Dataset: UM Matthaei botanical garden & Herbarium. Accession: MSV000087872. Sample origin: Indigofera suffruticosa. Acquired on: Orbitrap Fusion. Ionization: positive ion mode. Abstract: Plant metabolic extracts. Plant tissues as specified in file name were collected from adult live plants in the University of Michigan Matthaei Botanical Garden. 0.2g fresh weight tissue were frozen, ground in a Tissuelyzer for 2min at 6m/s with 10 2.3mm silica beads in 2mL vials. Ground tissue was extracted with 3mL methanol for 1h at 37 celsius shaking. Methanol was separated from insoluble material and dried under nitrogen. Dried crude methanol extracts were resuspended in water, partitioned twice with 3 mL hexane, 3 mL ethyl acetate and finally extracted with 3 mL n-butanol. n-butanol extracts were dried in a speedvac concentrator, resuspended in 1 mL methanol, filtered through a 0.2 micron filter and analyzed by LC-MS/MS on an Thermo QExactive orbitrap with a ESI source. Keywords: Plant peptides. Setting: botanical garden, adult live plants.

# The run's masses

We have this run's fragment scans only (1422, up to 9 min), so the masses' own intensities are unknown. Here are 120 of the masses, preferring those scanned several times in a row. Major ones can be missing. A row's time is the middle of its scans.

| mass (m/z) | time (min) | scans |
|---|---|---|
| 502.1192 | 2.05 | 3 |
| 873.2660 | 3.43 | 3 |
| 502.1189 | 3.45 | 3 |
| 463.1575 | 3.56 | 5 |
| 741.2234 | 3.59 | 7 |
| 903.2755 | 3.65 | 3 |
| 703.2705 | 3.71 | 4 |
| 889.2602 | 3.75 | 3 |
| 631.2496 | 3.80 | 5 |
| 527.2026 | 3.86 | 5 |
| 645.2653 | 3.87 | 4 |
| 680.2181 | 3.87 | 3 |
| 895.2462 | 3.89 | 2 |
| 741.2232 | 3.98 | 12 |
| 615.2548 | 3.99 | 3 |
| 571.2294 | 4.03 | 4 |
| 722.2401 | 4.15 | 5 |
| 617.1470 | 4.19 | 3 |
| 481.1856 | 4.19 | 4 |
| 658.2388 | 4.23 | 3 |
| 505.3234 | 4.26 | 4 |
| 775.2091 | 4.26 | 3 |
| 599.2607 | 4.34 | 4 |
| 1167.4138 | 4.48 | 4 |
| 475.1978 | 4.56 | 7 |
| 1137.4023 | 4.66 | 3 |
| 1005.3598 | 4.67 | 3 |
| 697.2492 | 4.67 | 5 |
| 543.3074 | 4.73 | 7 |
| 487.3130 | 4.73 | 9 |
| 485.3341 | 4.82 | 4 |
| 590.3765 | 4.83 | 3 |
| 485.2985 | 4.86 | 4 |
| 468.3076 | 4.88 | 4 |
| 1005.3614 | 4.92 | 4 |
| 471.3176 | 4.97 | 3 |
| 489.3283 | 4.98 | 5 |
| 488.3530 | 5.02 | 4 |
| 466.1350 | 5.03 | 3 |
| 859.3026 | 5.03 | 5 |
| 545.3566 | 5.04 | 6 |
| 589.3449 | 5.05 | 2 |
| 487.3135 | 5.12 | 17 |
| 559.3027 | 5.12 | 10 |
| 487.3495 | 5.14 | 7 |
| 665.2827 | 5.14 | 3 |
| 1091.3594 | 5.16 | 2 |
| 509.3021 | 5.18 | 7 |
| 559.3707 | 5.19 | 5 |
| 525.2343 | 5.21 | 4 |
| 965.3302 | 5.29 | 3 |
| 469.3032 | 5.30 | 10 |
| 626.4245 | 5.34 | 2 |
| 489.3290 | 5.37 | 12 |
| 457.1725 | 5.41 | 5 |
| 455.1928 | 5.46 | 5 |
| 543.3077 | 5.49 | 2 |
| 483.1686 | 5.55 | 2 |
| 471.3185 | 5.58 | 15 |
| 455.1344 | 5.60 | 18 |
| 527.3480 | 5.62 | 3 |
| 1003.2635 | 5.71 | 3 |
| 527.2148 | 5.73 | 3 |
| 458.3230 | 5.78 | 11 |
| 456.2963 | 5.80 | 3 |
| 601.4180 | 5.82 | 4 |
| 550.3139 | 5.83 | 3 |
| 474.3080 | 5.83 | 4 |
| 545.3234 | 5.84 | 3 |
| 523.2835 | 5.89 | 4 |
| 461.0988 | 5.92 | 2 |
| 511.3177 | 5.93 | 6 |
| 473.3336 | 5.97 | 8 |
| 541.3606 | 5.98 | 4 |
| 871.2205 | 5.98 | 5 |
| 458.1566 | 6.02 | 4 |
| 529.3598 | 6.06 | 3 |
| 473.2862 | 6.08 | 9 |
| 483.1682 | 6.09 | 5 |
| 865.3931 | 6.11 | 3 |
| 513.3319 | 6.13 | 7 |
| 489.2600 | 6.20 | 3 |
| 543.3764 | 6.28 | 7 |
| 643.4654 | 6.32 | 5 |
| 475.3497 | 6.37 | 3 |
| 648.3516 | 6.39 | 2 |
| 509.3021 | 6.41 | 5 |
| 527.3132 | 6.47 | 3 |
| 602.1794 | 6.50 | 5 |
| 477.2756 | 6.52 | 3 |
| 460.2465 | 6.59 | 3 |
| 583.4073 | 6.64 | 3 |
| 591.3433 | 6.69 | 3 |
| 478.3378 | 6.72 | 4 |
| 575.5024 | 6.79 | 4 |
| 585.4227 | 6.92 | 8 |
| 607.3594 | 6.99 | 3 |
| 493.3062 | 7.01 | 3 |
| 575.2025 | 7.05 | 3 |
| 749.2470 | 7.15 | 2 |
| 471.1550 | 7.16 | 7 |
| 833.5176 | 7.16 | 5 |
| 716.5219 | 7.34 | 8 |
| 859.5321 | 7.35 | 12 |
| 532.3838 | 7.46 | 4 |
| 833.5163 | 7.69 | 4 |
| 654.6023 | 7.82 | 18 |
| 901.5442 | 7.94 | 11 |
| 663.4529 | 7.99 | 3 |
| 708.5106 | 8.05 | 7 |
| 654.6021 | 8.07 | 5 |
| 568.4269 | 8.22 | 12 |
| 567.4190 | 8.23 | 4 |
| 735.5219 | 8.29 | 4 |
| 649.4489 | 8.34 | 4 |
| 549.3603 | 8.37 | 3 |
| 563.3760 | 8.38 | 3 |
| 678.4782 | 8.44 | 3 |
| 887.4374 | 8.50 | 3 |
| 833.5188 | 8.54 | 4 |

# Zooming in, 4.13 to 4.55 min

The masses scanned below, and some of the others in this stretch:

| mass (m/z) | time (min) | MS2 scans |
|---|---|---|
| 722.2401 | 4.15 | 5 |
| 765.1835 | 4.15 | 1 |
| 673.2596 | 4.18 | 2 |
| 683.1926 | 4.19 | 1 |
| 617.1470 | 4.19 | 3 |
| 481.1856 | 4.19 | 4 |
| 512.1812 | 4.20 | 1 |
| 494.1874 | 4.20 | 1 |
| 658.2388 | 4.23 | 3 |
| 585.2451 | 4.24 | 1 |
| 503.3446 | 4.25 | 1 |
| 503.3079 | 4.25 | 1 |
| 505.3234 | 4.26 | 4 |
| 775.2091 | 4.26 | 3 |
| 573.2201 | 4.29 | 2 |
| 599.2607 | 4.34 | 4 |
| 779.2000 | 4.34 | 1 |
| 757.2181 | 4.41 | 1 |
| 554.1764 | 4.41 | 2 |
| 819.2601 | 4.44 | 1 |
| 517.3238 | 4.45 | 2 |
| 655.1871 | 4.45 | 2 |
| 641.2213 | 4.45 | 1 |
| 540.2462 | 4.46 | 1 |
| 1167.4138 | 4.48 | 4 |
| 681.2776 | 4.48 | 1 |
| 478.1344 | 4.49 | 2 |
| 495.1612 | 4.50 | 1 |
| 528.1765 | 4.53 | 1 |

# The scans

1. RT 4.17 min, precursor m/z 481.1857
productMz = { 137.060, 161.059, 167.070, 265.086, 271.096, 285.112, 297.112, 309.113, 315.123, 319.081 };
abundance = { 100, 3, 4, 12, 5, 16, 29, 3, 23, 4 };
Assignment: Ion formula probably C27H29O8+. Confidence 0.86.
Fragment ions: 319.081 C16H15O7+; 315.123 C18H19O5+; 297.112 C18H17O4+; 285.112 C17H17O4+; 271.096 C16H15O4+; 265.086 C17H13O3+; 167.070 C9H11O3+; 137.060 C8H9O2+

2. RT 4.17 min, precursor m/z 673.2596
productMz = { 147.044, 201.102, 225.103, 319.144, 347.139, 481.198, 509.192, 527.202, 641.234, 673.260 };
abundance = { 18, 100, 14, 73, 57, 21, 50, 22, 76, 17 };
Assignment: Mass differences fit CH4O to 641.234, C6H10O4 to 527.202. Ranked ion formulas (unconfirmed): C33H41N2O13+ 0.11. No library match.

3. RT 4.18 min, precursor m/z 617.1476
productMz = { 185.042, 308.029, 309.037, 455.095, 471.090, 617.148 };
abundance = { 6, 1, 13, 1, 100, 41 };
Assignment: Kaempferol-3-O-glucoside-7-O-rhamnoside, CC1OC(Oc2cc(O)c3c(=O)c(OC4OC(CO)C(O)C(O)C4O)c(-c4ccc(O)cc4)oc3c2)C(O)C(O)C1O or a close isomer (C27H30O15, [M+Na]+). Confidence 0.95. Likely class: Flavonoids.
Chance of each structure for C27H30O15 [M+Na]+: Kaempferol-3-O-glucoside-7-O-rhamnoside, CC1OC(Oc2cc(O)c3c(=O)c(OC4OC(CO)C(O)C(O)C4O)c(-c4ccc(O)cc4)oc3c2)C(O)C(O)C1O, p=31%; kaempferol 3-O-rhamnoside-7-O-glucoside, CC1OC(Oc2c(-c3ccc(O)cc3)oc3cc(OC4OC(CO)C(O)C(O)C4O)cc(O)c3c2=O)C(O)C(O)C1O, p=11%; CC1OC(Oc2cc(O)cc3oc(-c4ccc(O)cc4)c(OC4OC(CO)C(O)C(O)C4O)c(=O)c23)C(O)C(O)C1O, p=3%; something else, p=55%
Fragment ions: 617.148 C27H30NaO15+ precursor; 471.090 C21H20NaO11+; 309.037 C15H10NaO6+; 185.042 C6H10NaO5+

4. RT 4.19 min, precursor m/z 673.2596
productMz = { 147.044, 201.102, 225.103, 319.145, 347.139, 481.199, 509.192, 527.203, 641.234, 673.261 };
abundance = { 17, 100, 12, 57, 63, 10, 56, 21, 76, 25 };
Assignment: Ion formula probably C33H41N2O13+. This scan alone may not settle the call. Confidence 0.69.
Fragment ions: 673.261 C33H41N2O13+ precursor; 641.234 C32H37N2O12+; 527.203 C27H31N2O9+; 509.192 C27H29N2O8+; 347.139 C21H19N2O3+; 319.145 C20H19N2O2+; 225.103 C14H13N2O+; 201.102 C12H13N2O+; 147.044 C9H7O2+

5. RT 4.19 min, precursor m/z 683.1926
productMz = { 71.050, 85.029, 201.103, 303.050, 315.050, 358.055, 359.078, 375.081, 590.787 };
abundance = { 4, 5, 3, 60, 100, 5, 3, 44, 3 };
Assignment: Ion formula probably C32H36NaO15+. This ion alone may not settle the call. Confidence 0.58.
Fragment ions: 315.050 C16H11O7+; 303.050 C15H11O7+; 85.029 C4H5O2+; 71.050 C4H7O+

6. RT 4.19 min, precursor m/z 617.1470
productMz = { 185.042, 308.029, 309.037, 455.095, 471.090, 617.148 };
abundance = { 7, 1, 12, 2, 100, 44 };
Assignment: Kaempferol-3-O-glucoside-7-O-rhamnoside, CC1OC(Oc2cc(O)c3c(=O)c(OC4OC(CO)C(O)C(O)C4O)c(-c4ccc(O)cc4)oc3c2)C(O)C(O)C1O or a close isomer (C27H30O15, [M+Na]+). Confidence 0.95. Likely class: Flavonoids.
Chance of each structure for C27H30O15 [M+Na]+: Kaempferol-3-O-glucoside-7-O-rhamnoside, CC1OC(Oc2cc(O)c3c(=O)c(OC4OC(CO)C(O)C(O)C4O)c(-c4ccc(O)cc4)oc3c2)C(O)C(O)C1O, p=31%; kaempferol 3-O-rhamnoside-7-O-glucoside, CC1OC(Oc2c(-c3ccc(O)cc3)oc3cc(OC4OC(CO)C(O)C(O)C4O)cc(O)c3c2=O)C(O)C(O)C1O, p=11%; CC1OC(Oc2cc(O)cc3oc(-c4ccc(O)cc4)c(OC4OC(CO)C(O)C(O)C4O)c(=O)c23)C(O)C(O)C1O, p=3%; something else, p=55%
Fragment ions: 617.148 C27H30NaO15+ precursor; 471.090 C21H20NaO11+; 309.037 C15H10NaO6+; 185.042 C6H10NaO5+

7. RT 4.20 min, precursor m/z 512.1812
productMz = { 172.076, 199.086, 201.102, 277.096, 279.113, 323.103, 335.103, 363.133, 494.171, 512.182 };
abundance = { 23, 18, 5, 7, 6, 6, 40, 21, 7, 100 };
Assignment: Ion formula probably C29H26N3O6+. Confidence 0.85.
Fragment ions: 512.182 C29H26N3O6+ precursor; 494.171 C29H24N3O5+; 363.133 C21H19N2O4+; 335.103 C19H15N2O4+; 323.103 C18H15N2O4+; 279.113 C17H15N2O2+; 277.096 C17H13N2O2+; 201.102 C12H13N2O+; 199.086 C12H11N2O+; 172.076 C11H10NO+

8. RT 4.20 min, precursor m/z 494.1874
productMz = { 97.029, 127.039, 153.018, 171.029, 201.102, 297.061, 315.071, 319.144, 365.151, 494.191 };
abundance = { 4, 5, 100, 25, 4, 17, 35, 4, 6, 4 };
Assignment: C20H32NO13+; most likely C20H28O13 as [M+NH4]+. No structure assigned. Confidence 0.94.
Fragment ions: 494.191 C20H32NO13+ precursor; 315.071 C13H15O9+; 171.029 C7H7O5+; 153.018 C7H5O4+; 127.039 C6H7O3+; 97.029 C5H5O2+

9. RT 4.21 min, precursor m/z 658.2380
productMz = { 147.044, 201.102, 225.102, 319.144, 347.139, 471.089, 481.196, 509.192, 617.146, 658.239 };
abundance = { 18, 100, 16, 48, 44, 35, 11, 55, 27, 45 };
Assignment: Ion formula probably C29H40NO16+. This scan alone may not settle the call.

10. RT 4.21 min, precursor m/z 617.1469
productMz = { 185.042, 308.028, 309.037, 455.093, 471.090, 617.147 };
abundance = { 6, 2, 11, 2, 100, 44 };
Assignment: Kaempferol-3-O-glucoside-7-O-rhamnoside, CC1OC(Oc2cc(O)c3c(=O)c(OC4OC(CO)C(O)C(O)C4O)c(-c4ccc(O)cc4)oc3c2)C(O)C(O)C1O or a close isomer (C27H30O15, [M+Na]+). Confidence 0.95. Likely class: Flavonoids.
Chance of each structure for C27H30O15 [M+Na]+: Kaempferol-3-O-glucoside-7-O-rhamnoside, CC1OC(Oc2cc(O)c3c(=O)c(OC4OC(CO)C(O)C(O)C4O)c(-c4ccc(O)cc4)oc3c2)C(O)C(O)C1O, p=31%; kaempferol 3-O-rhamnoside-7-O-glucoside, CC1OC(Oc2c(-c3ccc(O)cc3)oc3cc(OC4OC(CO)C(O)C(O)C4O)cc(O)c3c2=O)C(O)C(O)C1O, p=11%; CC1OC(Oc2cc(O)cc3oc(-c4ccc(O)cc4)c(OC4OC(CO)C(O)C(O)C4O)c(=O)c23)C(O)C(O)C1O, p=3%; something else, p=55%
Fragment ions: 617.147 C27H30NaO15+ precursor; 471.090 C21H20NaO11+; 309.037 C15H10NaO6+; 185.042 C6H10NaO5+

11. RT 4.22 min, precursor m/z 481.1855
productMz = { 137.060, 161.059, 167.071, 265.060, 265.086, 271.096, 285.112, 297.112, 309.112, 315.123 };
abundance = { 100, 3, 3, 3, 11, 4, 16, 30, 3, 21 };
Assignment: Ion formula probably C27H29O8+. Confidence 0.86.
Fragment ions: 315.123 C18H19O5+; 297.112 C18H17O4+; 285.112 C17H17O4+; 265.086 C17H13O3+; 137.060 C8H9O2+

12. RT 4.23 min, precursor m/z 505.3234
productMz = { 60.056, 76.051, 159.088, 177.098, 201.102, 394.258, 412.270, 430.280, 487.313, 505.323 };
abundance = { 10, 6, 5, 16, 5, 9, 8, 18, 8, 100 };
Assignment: Mass differences fit H2O to 487.313. Ranked ion formulas (unconfirmed): C23H45N4O8+ 0.21. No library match.

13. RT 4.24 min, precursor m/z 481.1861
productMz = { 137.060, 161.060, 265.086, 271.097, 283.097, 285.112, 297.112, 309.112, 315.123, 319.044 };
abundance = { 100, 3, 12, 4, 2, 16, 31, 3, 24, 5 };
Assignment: Ion formula probably C27H29O8+. Confidence 0.86.
Fragment ions: 319.044 C15H11O8+; 315.123 C18H19O5+; 297.112 C18H17O4+; 285.112 C17H17O4+; 271.097 C16H15O4+; 265.086 C17H13O3+; 137.060 C8H9O2+

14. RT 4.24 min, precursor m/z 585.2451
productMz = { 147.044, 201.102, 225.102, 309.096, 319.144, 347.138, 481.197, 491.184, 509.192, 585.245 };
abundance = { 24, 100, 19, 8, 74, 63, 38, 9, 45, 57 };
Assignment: Ranked ion formulas (unconfirmed): C30H37N2O10+ 0.12. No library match.

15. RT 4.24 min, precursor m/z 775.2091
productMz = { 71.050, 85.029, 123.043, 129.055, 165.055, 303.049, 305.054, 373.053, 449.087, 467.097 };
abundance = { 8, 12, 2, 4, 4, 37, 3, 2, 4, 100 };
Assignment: C36H39O19+; most likely C36H38O19 as [M+H]+. No structure assigned. Confidence 0.89.
Fragment ions: 467.097 C24H19O10+; 449.087 C24H17O9+; 303.049 C15H11O7+; 165.055 C9H9O3+; 85.029 C4H5O2+; 71.050 C4H7O+

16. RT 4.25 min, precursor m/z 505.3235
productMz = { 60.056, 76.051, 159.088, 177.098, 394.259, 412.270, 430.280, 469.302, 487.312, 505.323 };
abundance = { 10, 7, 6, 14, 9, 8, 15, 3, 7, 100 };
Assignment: Mass differences fit H2O to 487.312, 2 H2O to 469.302. Ranked ion formulas (unconfirmed): C23H45N4O8+ 0.18. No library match.

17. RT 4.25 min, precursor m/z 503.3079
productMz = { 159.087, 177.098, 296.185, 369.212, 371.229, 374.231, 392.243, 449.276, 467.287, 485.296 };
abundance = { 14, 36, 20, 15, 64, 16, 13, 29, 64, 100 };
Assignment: Ion formula probably C22H47O12+. This scan alone may not settle the call. Confidence 0.56.
Chance of each structure for C22H46O12 [M+H]+: undecaethylene glycol, OCCOCCOCCOCCOCCOCCOCCOCCOCCOCCOCCO, p=47%; something else, p=53%
Fragment ions: 485.296 C22H45O11+; 467.287 C22H43O10+; 449.276 C22H41O9+; 371.229 C16H35O9+; 369.212 C16H33O9+

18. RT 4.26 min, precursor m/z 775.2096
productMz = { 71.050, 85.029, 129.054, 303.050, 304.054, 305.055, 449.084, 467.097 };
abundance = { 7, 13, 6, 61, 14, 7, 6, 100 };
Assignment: C36H39O19+; most likely C36H38O19 as [M+H]+. No structure assigned. Confidence 0.89.
Fragment ions: 467.097 C24H19O10+; 303.050 C15H11O7+; 129.054 C6H9O3+; 85.029 C4H5O2+; 71.050 C4H7O+

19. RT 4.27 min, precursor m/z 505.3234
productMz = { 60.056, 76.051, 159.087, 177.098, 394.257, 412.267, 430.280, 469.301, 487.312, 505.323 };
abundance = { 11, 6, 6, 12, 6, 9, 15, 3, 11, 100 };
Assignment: Mass differences fit H2O to 487.312, 2 H2O to 469.301. Ranked ion formulas (unconfirmed): C23H45N4O8+ 0.18. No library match.

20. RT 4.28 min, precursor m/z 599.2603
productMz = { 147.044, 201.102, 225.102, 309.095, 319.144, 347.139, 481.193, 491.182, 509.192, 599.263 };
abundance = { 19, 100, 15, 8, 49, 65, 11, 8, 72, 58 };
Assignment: Ranked ion formulas (unconfirmed): C31H39N2O10+ 0.11. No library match.

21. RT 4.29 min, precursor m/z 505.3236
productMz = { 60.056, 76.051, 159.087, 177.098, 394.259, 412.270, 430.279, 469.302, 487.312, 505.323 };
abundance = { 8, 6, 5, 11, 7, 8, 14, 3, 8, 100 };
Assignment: Mass differences fit H2O to 487.312, 2 H2O to 469.302. Ranked ion formulas (unconfirmed): C23H45N4O8+ 0.20. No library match.

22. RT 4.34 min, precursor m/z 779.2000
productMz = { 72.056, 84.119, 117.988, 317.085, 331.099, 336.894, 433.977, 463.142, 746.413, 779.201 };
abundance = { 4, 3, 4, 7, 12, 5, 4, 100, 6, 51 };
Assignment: C33H40NaO20+; most likely C33H40O20 as [M+Na]+. No structure assigned. Confidence 0.71. Likely class: Flavonoids.
Chance of each structure for C33H40O20 [M+Na]+: COc1cc(-c2oc3cc(O)cc(O)c3c(=O)c2OC2OC(COC3OC(C)C(O)C(O)C3O)C(O)C(O)C2OC2OCC(O)C(O)C2O)ccc1O, p=8%; COc1cc(-c2oc3cc(O)cc(O)c3c(=O)c2OC2OC(COC3OC(C)C(O)C(O)C3O)C(O)C(O)C2OC2OCC(O)(CO)C2O)ccc1O, p=8%; COc1cc(-c2oc3cc(O)cc(O)c3c(=O)c2OC2OC(COC3OCC(O)C(O)C3O)C(O)C(O)C2OC2OC(C)C(O)C(O)C2O)ccc1O, p=6%; COc1cc(-c2oc3cc(O)cc(O)c3c(=O)c2OC2OC(COC3OC(C)C(OC4OCC(O)C(O)C4O)C(O)C3O)C(O)C(O)C2O)ccc1O, p=3%; something else, p=75%
Fragment ions: 779.201 C33H40NaO20+ precursor; 463.142 C17H28NaO13+; 331.099 C12H20NaO9+

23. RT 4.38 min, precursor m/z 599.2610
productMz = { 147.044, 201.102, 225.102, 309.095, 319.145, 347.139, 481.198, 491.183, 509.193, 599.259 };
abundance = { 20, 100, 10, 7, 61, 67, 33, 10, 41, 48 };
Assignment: No confident formula. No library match.

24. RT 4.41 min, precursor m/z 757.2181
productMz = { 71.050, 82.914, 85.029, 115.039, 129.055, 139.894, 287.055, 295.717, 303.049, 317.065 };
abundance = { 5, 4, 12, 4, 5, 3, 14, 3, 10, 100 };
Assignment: Elutes with scan 22, and together they fit one molecule, C33H40O20, as [M+Na]+ there and [M+H]+ here. So this ion is probably C33H41O20+.
Fragment ions: 317.065 C16H13O7+; 303.049 C15H11O7+; 287.055 C15H11O6+; 129.055 C6H9O3+; 115.039 C5H7O3+; 85.029 C4H5O2+; 71.050 C4H7O+

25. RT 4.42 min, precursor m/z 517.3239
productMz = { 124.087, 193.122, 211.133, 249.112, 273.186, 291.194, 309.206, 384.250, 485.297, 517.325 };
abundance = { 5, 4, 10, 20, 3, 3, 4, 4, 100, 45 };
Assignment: Mass differences fit CH4O to 485.297. By mass alone: 124.087 C6H10N3+. No confident formula. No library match.

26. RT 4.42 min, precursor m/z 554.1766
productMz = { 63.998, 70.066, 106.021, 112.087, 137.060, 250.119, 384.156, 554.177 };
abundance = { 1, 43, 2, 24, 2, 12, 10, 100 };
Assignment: By mass alone: 70.066 C4H8N+. Possible markers: 70.066 (proline immonium). Ranked ion formulas (unconfirmed): C27H28N3O10+ 0.12. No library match.

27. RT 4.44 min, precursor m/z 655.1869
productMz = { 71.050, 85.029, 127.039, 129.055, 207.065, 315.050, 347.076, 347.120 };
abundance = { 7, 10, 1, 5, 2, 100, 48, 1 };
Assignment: The ion is C29H35O17+. Confidence 1.00.
Fragment ions: 347.076 C17H15O8+; 315.050 C16H11O7+; 129.055 C6H9O3+; 85.029 C4H5O2+; 71.050 C4H7O+

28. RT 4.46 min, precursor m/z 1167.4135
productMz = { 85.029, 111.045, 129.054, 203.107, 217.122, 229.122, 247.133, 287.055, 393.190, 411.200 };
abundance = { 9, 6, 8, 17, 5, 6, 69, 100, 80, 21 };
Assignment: C52H72NaO28+; most likely C26H36O14 as [2M+Na]+. No structure assigned. This ion alone may not settle the call. Confidence 0.79.
Fragment ions: 287.055 C15H11O6+; 247.133 C15H19O3+; 229.122 C15H17O2+; 217.122 C14H17O2+; 203.107 C13H15O2+; 129.054 C6H9O3+; 111.045 C6H7O2+; 85.029 C4H5O2+

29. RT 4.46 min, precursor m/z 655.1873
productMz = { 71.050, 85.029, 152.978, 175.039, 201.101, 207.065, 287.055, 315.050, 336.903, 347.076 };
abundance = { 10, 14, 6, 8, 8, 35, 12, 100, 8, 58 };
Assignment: The ion is C29H35O17+. Confidence 1.00.
Fragment ions: 347.076 C17H15O8+; 315.050 C16H11O7+; 287.055 C15H11O6+; 207.065 C11H11O4+; 175.039 C10H7O3+; 85.029 C4H5O2+; 71.050 C4H7O+

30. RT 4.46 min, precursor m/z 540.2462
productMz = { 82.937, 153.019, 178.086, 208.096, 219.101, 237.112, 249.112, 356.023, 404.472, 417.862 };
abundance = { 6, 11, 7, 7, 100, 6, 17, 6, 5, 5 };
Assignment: C26H38NO11+; most likely C26H34O11 as [M+NH4]+. No structure assigned. This scan alone may not settle the call. Confidence 0.79.
Chance of each structure for C26H34O11 [M+NH4]+: COc1cc(C2c3c(cc(OC)c(O)c3OC)CC(CO)C2COC2OCC(O)C(O)C2O)ccc1O, p=10%; something else, p=90%
Fragment ions: 249.112 C14H17O4+; 237.112 C13H17O4+; 219.101 C13H15O3+; 208.096 C11H14NO3+; 178.086 C10H12NO2+; 153.019 C7H5O4+

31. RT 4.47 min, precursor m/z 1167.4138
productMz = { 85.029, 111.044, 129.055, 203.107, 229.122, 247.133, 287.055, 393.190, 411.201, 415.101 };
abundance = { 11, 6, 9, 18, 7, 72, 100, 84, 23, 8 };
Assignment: C52H72NaO28+; most likely C26H36O14 as [2M+Na]+. No structure assigned. This ion alone may not settle the call. Confidence 0.74.
Fragment ions: 287.055 C15H11O6+; 247.133 C15H19O3+; 229.122 C15H17O2+; 203.107 C13H15O2+; 129.055 C6H9O3+; 111.044 C6H7O2+; 85.029 C4H5O2+

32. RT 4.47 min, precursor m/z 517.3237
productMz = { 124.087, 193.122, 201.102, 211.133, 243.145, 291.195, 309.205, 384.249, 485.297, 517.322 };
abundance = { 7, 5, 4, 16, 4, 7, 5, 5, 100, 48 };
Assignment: Mass differences fit CH4O to 485.297. By mass alone: 124.087 C6H10N3+. Ranked ion formulas (unconfirmed): C24H45N4O8+ 0.17. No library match.

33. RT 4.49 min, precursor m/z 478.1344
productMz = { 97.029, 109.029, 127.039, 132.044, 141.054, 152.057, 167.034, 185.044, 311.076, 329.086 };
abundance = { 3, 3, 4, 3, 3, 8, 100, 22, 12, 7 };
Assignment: The ion is C22H24NO11+. Confidence 1.00.
Fragment ions: 329.086 C14H17O9+; 311.076 C14H15O8+; 185.044 C8H9O5+; 167.034 C8H7O4+

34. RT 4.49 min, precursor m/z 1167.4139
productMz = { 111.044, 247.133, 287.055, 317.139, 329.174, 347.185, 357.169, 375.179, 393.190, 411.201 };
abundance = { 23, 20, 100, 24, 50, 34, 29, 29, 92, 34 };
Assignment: C52H72NaO28+; most likely C26H36O14 as [2M+Na]+. No structure assigned. This ion alone may not settle the call. Confidence 0.71.
Fragment ions: 347.185 C20H27O5+; 317.139 C18H21O5+; 287.055 C15H11O6+; 247.133 C15H19O3+; 111.044 C6H7O2+

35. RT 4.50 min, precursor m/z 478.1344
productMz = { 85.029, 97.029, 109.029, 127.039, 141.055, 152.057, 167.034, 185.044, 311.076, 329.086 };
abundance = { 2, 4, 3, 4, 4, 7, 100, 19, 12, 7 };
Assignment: The ion is C22H24NO11+. Confidence 1.00.
Fragment ions: 329.086 C14H17O9+; 311.076 C14H15O8+; 185.044 C8H9O5+; 167.034 C8H7O4+

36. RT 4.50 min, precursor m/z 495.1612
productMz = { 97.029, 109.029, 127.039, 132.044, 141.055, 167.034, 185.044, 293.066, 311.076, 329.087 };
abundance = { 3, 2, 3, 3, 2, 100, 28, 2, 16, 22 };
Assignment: Ion formula probably C22H27N2O11+. Confidence 0.57.
Fragment ions: 329.087 C14H17O9+; 311.076 C14H15O8+; 185.044 C8H9O5+; 167.034 C8H7O4+

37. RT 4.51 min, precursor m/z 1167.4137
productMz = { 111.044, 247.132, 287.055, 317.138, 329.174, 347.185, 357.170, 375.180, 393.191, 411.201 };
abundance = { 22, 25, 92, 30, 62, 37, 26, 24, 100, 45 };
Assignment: C52H72NaO28+; most likely C26H36O14 as [2M+Na]+. No structure assigned. This ion alone may not settle the call. Confidence 0.76.
Fragment ions: 357.170 C21H25O5+; 347.185 C20H27O5+; 329.174 C20H25O4+; 287.055 C15H11O6+; 247.132 C15H19O3+; 111.044 C6H7O2+

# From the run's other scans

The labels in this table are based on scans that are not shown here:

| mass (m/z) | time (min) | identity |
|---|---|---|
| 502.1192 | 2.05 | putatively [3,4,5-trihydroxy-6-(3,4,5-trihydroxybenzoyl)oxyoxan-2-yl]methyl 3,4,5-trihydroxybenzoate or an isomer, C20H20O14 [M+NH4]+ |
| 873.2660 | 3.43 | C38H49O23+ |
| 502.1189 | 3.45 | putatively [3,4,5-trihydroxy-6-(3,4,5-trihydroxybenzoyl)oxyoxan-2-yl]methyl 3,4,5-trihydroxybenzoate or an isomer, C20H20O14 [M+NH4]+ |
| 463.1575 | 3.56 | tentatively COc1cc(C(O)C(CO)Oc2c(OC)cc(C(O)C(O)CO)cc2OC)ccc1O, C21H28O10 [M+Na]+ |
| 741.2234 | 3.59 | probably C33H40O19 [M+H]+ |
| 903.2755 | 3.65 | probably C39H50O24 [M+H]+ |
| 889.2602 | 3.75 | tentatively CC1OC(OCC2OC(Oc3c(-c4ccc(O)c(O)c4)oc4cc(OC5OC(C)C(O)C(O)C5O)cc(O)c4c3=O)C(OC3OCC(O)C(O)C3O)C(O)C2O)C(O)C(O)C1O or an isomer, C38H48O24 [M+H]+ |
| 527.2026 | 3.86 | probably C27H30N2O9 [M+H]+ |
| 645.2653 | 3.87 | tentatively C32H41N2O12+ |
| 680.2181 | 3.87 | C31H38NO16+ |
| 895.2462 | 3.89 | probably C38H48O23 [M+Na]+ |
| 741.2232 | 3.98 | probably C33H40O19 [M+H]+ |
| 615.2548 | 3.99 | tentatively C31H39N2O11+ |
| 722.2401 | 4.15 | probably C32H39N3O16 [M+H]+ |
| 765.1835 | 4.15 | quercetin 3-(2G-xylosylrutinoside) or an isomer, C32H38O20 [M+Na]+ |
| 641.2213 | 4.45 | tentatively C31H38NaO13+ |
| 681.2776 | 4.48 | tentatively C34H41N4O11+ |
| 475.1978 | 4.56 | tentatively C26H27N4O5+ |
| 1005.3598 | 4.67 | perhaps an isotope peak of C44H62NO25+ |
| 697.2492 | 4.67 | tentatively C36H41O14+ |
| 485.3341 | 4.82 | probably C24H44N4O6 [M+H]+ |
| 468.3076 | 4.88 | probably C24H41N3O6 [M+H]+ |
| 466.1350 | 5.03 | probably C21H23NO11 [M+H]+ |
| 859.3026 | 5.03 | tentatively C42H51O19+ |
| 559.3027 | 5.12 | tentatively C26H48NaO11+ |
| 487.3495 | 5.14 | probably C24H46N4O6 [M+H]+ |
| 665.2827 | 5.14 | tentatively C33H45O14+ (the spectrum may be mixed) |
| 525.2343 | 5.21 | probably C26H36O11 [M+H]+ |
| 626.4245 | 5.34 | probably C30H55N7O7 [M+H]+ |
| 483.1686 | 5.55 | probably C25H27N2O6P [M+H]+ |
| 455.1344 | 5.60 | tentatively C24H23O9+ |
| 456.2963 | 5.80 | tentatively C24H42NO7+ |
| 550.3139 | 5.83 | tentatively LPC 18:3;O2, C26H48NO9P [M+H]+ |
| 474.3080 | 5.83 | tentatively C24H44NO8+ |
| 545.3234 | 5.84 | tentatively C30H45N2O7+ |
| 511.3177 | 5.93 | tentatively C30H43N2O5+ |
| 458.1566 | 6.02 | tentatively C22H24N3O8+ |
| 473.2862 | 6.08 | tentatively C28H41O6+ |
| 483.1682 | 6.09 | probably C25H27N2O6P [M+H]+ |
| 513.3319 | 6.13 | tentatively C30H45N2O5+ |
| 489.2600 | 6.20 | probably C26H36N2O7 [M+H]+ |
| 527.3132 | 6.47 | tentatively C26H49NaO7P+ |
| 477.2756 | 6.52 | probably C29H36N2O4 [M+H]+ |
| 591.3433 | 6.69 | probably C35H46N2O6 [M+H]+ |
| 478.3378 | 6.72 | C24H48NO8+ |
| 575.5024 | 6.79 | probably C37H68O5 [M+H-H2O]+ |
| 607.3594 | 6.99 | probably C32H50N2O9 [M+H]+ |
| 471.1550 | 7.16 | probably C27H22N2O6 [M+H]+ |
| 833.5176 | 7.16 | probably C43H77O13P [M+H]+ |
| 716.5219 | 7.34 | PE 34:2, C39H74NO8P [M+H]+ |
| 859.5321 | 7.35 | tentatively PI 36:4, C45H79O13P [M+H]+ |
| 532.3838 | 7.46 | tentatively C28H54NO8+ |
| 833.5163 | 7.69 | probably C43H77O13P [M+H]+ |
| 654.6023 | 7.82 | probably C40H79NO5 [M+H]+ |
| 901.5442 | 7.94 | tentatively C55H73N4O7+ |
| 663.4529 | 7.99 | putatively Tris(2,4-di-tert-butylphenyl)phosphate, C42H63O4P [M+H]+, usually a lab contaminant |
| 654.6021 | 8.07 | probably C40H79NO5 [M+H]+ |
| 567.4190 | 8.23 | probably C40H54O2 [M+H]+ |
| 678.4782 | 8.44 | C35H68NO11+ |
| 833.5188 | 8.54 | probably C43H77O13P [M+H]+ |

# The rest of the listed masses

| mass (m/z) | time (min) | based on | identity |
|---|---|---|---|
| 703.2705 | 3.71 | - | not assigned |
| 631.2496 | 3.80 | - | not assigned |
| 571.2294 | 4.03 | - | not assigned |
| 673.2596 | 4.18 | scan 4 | tentatively C33H41N2O13+ |
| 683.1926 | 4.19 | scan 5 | tentatively C32H36NaO15+ |
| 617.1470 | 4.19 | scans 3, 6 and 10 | Kaempferol-3-O-glucoside-7-O-rhamnoside or an isomer, C27H30O15 [M+Na]+ |
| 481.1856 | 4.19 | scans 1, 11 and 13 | tentatively C27H29O8+ |
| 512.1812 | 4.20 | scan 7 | tentatively C29H26N3O6+ |
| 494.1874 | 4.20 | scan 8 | probably C20H28O13 [M+NH4]+ |
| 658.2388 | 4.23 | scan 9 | tentatively C29H40NO16+ |
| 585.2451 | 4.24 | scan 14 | not assigned |
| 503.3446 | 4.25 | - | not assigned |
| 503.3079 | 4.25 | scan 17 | tentatively C22H47O12+ |
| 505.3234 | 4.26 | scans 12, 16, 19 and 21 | not assigned |
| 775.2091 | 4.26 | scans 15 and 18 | probably C36H38O19 [M+H]+ |
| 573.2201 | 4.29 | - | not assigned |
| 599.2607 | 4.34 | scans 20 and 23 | not assigned |
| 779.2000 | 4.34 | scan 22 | probably C33H40O20 [M+Na]+ |
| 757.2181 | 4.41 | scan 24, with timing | probably [M+H]+ of the molecule that gives 779.2000 (C33H40O20) |
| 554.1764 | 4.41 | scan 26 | not assigned |
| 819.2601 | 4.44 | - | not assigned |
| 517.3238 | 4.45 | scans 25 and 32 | not assigned |
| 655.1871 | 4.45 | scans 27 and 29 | C29H35O17+ |
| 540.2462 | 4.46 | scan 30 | probably C26H34O11 [M+NH4]+ |
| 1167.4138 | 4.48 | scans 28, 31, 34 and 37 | probably C26H36O14 [2M+Na]+ |
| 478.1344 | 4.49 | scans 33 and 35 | C22H24NO11+ |
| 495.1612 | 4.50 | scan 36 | tentatively C22H27N2O11+ |
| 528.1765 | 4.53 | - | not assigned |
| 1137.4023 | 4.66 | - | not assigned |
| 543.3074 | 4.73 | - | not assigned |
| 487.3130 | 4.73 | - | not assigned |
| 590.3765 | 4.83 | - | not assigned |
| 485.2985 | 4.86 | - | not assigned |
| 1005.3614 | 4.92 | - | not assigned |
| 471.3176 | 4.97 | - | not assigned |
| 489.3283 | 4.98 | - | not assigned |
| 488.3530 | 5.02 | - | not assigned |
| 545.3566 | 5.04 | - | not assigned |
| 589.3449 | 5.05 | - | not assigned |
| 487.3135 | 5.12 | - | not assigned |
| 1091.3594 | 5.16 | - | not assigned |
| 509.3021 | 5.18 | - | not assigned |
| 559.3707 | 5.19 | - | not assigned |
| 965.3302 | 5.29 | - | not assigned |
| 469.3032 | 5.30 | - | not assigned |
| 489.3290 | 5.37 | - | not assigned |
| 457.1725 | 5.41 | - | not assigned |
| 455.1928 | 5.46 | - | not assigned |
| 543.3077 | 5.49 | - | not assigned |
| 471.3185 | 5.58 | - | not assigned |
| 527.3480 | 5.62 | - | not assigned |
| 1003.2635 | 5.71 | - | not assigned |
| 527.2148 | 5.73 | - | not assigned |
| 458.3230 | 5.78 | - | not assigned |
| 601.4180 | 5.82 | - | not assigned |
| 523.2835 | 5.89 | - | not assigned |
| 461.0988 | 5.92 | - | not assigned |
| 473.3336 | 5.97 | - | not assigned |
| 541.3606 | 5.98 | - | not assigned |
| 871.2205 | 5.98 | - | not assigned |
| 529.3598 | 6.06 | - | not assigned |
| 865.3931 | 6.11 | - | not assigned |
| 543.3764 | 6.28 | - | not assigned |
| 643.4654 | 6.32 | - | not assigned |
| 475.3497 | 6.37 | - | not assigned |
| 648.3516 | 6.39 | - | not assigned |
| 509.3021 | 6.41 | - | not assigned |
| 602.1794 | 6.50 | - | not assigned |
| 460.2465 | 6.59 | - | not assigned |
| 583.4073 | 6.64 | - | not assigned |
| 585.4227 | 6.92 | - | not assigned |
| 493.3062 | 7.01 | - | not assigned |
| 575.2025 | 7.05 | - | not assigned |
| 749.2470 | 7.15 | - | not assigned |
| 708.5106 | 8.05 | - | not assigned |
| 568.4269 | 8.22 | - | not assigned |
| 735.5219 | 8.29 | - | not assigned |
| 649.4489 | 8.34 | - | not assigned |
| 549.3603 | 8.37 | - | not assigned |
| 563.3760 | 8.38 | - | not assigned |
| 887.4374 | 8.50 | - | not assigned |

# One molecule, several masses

- At 4.34 min, 2 masses probably come from one molecule, C33H40O20: 779.2000 [M+Na]+ and 757.2181 [M+H]+.